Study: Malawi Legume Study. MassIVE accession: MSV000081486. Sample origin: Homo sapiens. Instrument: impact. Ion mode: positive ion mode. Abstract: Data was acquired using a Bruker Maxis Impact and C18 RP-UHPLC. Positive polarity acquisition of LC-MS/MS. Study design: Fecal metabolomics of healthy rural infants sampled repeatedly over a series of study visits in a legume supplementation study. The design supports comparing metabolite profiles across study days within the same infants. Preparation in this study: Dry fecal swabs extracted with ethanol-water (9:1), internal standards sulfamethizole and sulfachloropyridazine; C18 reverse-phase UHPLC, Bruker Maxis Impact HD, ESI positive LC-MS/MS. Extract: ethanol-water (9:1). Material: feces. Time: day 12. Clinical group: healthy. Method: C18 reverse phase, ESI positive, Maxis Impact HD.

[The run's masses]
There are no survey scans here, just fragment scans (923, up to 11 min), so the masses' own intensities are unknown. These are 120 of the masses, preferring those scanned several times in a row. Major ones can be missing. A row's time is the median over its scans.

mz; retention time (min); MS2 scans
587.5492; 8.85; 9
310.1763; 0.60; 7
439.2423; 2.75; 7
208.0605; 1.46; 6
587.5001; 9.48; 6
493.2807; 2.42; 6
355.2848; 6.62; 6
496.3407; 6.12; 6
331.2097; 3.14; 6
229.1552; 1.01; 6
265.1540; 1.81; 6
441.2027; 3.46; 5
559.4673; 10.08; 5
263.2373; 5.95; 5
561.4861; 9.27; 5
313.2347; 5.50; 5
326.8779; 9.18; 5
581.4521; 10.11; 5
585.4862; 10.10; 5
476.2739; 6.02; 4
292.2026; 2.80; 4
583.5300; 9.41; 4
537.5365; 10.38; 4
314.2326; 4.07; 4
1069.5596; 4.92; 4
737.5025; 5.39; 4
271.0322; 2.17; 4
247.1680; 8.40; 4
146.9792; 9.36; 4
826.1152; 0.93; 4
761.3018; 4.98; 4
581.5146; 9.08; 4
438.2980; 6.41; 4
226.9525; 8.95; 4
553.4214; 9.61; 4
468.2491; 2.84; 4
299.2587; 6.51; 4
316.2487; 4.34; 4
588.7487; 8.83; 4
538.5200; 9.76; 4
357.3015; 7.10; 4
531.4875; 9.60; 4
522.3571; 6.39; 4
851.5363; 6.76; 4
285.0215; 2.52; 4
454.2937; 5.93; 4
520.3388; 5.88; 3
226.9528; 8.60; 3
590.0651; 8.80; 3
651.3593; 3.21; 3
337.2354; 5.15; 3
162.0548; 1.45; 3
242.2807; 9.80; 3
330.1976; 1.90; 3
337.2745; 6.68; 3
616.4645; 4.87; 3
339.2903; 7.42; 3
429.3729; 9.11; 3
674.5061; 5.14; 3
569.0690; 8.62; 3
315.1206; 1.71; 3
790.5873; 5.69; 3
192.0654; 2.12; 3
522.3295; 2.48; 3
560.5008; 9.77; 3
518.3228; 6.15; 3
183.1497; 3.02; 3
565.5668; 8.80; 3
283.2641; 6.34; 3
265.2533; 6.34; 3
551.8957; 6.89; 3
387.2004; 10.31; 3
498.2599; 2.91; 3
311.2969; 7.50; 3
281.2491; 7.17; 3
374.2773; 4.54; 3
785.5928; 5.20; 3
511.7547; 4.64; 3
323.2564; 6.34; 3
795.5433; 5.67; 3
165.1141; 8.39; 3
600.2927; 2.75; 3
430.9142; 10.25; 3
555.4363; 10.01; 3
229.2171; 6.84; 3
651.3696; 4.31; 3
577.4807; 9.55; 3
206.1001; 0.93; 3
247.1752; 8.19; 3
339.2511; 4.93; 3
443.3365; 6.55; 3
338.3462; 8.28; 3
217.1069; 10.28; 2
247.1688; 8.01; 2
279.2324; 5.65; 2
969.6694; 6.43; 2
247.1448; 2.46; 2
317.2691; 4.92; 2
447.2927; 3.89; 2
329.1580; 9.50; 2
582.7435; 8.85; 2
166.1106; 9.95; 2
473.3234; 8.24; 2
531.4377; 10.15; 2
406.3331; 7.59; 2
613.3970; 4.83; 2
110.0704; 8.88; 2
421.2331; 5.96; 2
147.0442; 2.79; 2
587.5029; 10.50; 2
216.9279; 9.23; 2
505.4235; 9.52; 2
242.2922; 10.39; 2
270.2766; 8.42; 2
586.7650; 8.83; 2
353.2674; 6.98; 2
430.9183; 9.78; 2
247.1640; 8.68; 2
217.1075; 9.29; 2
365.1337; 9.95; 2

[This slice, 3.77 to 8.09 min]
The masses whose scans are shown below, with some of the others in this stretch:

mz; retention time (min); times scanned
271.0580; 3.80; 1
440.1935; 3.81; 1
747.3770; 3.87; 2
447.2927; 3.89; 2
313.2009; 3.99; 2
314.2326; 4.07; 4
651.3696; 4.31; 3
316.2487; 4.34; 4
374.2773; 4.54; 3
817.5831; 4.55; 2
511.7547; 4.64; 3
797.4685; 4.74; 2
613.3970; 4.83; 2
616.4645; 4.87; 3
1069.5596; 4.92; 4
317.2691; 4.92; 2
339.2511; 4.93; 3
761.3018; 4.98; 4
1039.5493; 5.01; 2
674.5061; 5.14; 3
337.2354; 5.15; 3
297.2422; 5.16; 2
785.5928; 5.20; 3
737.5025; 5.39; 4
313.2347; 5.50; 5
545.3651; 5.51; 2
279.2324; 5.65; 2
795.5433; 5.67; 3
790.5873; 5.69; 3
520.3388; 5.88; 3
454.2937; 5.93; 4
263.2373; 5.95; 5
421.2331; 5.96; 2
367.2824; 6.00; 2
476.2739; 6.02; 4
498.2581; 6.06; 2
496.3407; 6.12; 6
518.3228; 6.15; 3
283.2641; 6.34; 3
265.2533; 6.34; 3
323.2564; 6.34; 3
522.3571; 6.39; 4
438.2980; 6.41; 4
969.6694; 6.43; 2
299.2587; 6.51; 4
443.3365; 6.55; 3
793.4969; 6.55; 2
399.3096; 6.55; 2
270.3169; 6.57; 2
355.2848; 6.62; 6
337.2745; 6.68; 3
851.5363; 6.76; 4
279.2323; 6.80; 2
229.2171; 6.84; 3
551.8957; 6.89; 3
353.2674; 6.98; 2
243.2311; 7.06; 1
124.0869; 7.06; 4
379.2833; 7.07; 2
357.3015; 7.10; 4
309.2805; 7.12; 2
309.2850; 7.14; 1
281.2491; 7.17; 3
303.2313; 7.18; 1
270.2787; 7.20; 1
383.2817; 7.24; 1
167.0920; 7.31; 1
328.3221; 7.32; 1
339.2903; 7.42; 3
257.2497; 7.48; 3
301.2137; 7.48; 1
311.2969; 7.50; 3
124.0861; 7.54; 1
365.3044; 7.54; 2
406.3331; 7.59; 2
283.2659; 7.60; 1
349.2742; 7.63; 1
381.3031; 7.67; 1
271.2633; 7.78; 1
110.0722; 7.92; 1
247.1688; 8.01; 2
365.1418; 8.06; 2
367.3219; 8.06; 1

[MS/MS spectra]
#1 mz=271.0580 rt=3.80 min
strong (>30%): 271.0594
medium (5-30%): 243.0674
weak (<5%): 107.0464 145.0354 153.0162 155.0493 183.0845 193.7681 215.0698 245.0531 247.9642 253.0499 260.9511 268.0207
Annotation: Composition C15H11O5+; not identified further. This scan alone may not settle the call.

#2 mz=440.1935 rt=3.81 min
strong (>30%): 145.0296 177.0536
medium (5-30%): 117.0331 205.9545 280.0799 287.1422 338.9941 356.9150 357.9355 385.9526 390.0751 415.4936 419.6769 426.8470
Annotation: Best ion formula, uncertain: C21H30NO9+. This scan alone may not settle the call.
Fragment ions:
m/z 117.0331 C8H5O+
m/z 145.0296 C9H5O2+
m/z 177.0536 C10H9O3+
m/z 280.0799 C13H14NO6+

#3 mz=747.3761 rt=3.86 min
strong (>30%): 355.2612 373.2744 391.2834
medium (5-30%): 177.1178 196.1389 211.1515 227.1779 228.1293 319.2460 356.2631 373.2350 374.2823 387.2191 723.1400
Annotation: Best ion formula, uncertain: C36H59O16+. Likely class: Steroids and steroid derivatives.
Fragment ions:
m/z 227.1779 C17H23+
m/z 319.2460 C17H35O5+
m/z 355.2612 C24H35O2+
m/z 373.2350 C23H33O4+
m/z 373.2744 C24H37O3+
m/z 387.2191 C23H31O5+
m/z 391.2834 C24H39O4+

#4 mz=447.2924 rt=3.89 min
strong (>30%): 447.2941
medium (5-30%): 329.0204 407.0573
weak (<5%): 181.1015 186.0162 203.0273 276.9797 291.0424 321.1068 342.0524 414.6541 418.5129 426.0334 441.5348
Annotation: Best ion formula, uncertain: C21H44NaO8+. Another ion of the same compound would help confirm this.

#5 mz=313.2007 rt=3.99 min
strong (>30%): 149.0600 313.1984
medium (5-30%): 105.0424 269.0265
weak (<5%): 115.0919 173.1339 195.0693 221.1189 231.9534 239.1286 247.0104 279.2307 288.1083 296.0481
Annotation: Best ion formula, uncertain: C17H29O5+. This scan alone may not settle the call.
Ranked candidates for C17H28O5 [M+H]+:
Arteether, CCOC1OC2OC3(C)CCC4C(C)CCC(C1C)C24OO3 0.18
7-O-methylkoninginin D, CCCCCCC(O)C1CC(OC)C2=C(O1)C(O)CCC2=O 0.03
other 0.79
Fragment ions:
m/z 149.0600 C9H9O2+
m/z 239.1286 C13H19O4+ loss of C4H10O
m/z 313.1984 precursor

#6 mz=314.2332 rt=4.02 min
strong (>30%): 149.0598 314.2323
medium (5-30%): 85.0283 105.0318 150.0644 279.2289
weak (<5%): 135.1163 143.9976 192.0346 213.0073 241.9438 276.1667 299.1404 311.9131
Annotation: Composition C17H32NO4+; not identified further. This scan alone may not settle the call.
Fragment ions:
m/z 85.0283 C4H5O2+
m/z 135.1163 C10H15+
m/z 149.0598 C9H9O2+
m/z 314.2323 precursor

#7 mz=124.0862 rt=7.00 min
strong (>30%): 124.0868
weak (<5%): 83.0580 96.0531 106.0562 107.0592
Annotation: Best ion formula, uncertain: C6H10N3+.

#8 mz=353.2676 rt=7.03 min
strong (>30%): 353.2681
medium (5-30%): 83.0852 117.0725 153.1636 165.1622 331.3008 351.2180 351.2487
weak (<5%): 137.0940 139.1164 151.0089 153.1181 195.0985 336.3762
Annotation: Best ion formula, uncertain: C21H37O4+. This scan alone may not settle the call.

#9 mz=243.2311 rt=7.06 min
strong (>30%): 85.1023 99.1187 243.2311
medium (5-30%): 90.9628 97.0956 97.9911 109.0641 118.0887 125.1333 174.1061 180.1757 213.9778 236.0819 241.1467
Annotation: Composition C15H31O2+; not identified further. This scan alone may not settle the call.

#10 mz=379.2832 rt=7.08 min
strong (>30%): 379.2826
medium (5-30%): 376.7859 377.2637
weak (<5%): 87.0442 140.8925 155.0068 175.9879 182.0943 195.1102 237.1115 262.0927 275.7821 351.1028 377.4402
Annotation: Best ion formula, uncertain: C23H39O4+. This scan alone may not settle the call.

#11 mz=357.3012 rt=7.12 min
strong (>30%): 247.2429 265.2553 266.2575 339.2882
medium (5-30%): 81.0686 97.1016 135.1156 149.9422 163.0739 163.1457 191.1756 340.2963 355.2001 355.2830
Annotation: Composition C21H41O4+; not identified further. This scan alone may not settle the call.

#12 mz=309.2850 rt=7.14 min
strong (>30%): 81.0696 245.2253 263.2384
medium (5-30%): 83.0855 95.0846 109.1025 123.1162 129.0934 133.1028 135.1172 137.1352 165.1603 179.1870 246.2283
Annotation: By mass alone: 109.1025 C8H13+, 83.0855 C6H11+, 81.0696 C6H9+.

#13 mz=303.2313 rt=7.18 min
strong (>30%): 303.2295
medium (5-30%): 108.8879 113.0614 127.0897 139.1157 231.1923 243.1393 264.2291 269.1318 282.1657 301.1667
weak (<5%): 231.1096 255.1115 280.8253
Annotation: Best ion formula, uncertain: C20H31O2+. This scan alone may not settle the call.

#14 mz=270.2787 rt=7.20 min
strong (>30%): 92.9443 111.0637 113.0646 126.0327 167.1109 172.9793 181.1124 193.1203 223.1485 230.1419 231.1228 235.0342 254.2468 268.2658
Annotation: Best ion formula, uncertain: C17H36NO+. This scan alone may not settle the call.

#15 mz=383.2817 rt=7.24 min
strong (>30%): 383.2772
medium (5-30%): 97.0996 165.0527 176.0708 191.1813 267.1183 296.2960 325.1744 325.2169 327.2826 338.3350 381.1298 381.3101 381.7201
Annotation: Best ion formula, uncertain: C22H39O5+. This scan alone may not settle the call.

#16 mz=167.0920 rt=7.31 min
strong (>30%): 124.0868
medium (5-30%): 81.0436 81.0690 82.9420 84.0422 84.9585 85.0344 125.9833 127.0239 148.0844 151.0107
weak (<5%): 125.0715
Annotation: Best ion formula, uncertain: C7H11N4O+. This scan alone may not settle the call.
Ranked candidates for C7H10N4O [M+H]+:
(2,6-dimethylpyrimidin-4-yl)urea, Cc1cc(NC(N)=O)nc(C)n1 0.14
other 0.86
Fragment ions:
m/z 81.0436 C4H5N2+ loss of C3H6N2O
m/z 124.0868 C6H10N3+ loss of HNCO
m/z 125.0715 C6H9N2O+ loss of CH2N2

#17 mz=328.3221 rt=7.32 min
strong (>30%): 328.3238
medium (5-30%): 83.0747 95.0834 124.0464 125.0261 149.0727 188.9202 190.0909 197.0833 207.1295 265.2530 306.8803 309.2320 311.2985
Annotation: Best ion formula, uncertain: C20H42NO2+.

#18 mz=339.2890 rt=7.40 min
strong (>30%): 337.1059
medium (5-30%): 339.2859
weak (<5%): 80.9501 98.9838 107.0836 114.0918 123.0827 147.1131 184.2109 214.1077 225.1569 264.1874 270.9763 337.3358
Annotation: Best ion formula, uncertain: C21H39O3+. This scan alone may not settle the call. Some main peaks are unassigned, so the spectrum may be mixed.

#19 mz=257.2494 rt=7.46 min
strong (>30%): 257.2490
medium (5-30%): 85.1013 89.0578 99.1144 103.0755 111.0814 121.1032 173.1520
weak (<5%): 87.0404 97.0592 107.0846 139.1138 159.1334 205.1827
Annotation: Best ion formula, uncertain: C16H33O2+.

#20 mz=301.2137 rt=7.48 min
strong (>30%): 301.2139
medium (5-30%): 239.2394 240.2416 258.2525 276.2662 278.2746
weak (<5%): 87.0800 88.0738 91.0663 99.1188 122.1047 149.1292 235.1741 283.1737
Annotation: Best ion formula, uncertain: C20H29O2+. This scan alone may not settle the call.

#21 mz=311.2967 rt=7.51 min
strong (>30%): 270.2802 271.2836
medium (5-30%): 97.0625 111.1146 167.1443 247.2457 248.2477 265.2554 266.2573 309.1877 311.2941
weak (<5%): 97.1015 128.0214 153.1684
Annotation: Composition C20H39O2+; not identified further. This scan alone may not settle the call. Some main peaks are unassigned, so the spectrum may be mixed.

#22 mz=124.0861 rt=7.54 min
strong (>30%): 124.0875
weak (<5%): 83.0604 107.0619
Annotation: Best ion formula, uncertain: C6H10N3+. This scan alone may not settle the call.
Fragment ions:
m/z 83.0604 C4H7N2+ loss of C2H3N
m/z 124.0875 precursor

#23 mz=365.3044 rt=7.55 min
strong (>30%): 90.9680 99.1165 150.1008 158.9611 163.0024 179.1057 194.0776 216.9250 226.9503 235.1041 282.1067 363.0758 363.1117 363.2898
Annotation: Best ion formula, uncertain: C23H41O3+. This scan alone may not settle the call.

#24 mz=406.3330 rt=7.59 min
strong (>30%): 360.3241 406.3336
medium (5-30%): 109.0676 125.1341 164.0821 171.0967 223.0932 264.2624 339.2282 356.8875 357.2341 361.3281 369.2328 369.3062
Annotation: Best ion formula, uncertain: C25H44NO3+.

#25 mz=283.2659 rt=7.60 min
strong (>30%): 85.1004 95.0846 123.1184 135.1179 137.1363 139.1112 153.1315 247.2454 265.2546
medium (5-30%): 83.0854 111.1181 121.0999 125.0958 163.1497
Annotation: Composition C18H35O2+; not identified further. This scan alone may not settle the call.
Fragment ions:
m/z 83.0854 C6H11+
m/z 85.1004 C6H13+
m/z 95.0846 C7H11+
m/z 111.1181 C8H15+
m/z 125.0958 C8H13O+
m/z 135.1179 C10H15+
m/z 139.1112 C9H15O+
m/z 265.2546 C18H33O+ loss of H2O

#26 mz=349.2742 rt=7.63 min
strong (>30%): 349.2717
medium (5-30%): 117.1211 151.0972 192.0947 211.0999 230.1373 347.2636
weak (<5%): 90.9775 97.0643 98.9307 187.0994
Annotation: Best ion formula, uncertain: C22H37O3+.

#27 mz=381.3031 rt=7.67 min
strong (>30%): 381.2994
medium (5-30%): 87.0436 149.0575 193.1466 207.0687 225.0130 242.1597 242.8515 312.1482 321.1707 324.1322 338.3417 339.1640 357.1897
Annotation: Best ion formula, uncertain: C23H41O4+. This scan alone may not settle the call.

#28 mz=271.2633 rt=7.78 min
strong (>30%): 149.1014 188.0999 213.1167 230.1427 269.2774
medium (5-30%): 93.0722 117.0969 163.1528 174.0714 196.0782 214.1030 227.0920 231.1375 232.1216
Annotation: Best ion formula, uncertain: C17H35O2+. This scan alone may not settle the call.

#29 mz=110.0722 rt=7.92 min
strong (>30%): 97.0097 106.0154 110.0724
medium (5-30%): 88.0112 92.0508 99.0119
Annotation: Ion C5H8N3+, likely [M+H]+ of C5H7N3; structure open. Some main peaks are unassigned, so the spectrum may be mixed.

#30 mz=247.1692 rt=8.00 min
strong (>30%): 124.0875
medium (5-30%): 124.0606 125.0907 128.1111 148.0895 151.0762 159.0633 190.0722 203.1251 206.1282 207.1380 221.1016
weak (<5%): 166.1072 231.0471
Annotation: Best ion formula, uncertain: C16H23O2+.
Fragment ions:
m/z 151.0762 C9H11O2+ loss of C7H12
m/z 207.1380 C13H19O2+ loss of C3H4

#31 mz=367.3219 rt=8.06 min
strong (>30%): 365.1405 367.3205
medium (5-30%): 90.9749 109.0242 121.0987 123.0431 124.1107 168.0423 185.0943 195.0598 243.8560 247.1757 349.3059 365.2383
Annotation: Best ion formula, uncertain: C21H44NaO3+. This scan alone may not settle the call.

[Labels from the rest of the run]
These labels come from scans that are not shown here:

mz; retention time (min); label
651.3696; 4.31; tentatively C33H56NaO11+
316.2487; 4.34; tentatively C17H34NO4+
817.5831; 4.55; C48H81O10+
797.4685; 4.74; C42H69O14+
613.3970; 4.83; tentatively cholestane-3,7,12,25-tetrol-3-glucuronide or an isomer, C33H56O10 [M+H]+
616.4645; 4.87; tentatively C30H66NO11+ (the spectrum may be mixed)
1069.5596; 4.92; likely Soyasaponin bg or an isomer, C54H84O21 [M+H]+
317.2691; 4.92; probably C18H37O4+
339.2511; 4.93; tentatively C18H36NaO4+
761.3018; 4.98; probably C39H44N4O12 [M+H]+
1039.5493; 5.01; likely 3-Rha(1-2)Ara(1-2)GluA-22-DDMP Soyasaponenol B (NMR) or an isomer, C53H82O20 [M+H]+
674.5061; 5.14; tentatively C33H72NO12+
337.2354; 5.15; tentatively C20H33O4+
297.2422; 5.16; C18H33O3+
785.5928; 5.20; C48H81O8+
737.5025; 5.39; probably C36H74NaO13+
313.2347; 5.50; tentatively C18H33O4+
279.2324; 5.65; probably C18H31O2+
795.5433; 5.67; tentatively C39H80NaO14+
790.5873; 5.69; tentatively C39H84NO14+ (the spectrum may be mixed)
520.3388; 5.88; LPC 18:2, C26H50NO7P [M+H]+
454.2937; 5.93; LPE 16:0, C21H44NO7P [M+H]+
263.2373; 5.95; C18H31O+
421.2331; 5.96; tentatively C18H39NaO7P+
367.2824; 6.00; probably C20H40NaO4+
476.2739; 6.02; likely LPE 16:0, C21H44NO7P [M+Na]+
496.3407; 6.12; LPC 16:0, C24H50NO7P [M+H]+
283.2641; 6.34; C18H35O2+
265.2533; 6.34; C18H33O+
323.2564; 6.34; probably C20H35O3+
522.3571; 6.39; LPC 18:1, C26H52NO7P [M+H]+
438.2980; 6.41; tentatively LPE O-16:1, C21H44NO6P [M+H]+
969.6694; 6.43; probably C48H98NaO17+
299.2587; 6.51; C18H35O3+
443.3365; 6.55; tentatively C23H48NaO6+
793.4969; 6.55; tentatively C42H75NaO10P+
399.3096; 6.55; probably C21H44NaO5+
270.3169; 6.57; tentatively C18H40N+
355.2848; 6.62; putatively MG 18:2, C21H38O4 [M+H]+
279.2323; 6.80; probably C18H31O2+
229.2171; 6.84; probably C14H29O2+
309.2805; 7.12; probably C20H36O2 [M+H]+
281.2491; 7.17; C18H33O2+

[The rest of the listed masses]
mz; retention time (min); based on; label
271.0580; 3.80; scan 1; probably C15H11O5+
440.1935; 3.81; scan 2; tentatively C21H30NO9+
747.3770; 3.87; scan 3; tentatively C36H59O16+
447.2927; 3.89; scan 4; tentatively C21H44NaO8+
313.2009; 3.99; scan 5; tentatively C17H29O5+
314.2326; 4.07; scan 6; probably C17H32NO4+
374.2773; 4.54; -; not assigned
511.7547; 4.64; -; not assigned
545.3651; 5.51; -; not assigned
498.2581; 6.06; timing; probably [M+2Na-H]+ of the molecule that gives 476.2739 (likely LPE 16:0)
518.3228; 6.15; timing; probably [M+Na]+ of the molecule that gives 496.3407 (LPC 16:0)
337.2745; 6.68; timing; probably [M+H-H2O]+ of the molecule that gives 355.2848 (putatively MG 18:2)
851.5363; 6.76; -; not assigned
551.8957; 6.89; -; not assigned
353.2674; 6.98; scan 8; tentatively C21H37O4+
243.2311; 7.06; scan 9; probably C15H31O2+
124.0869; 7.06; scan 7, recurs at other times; tentatively C6H10N3+ (perhaps background, or a peak's tail)
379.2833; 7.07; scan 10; tentatively C23H39O4+
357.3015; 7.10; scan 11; probably C21H41O4+
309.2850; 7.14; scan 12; not assigned
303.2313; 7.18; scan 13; tentatively C20H31O2+
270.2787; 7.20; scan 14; tentatively C17H36NO+
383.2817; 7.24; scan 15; tentatively C22H39O5+
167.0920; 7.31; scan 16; tentatively C7H11N4O+
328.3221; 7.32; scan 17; tentatively C20H42NO2+
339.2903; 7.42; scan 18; tentatively C21H39O3+ (the spectrum may be mixed)
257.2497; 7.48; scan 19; tentatively C16H33O2+
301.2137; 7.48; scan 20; tentatively C20H29O2+
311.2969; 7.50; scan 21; probably C20H39O2+ (the spectrum may be mixed)
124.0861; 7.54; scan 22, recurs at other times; tentatively C6H10N3+ (perhaps background, or a peak's tail)
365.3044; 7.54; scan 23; tentatively C23H41O3+
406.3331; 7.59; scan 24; tentatively C25H44NO3+
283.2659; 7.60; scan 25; probably C18H35O2+
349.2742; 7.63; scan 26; tentatively C22H37O3+
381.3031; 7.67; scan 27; tentatively C23H41O4+
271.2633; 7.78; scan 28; tentatively C17H35O2+
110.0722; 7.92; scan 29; probably C5H7N3 [M+H]+ (the spectrum may be mixed)
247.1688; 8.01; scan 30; tentatively C16H23O2+
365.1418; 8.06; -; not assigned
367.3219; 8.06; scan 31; tentatively C21H44NaO3+

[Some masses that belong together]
- At 6.02 min, 2 masses probably come from one molecule, likely LPE 16:0 (C21H44NO7P): 476.2739 [M+Na]+ and 498.2581 [M+2Na-H]+.
- At 6.12 min, 2 masses probably come from one molecule, LPC 16:0 (C24H50NO7P): 496.3407 [M+H]+ and 518.3228 [M+Na]+.
- At 6.62 min, 2 masses probably come from one molecule, putatively MG 18:2 (C21H38O4): 355.2848 [M+H]+ and 337.2745 [M+H-H2O]+.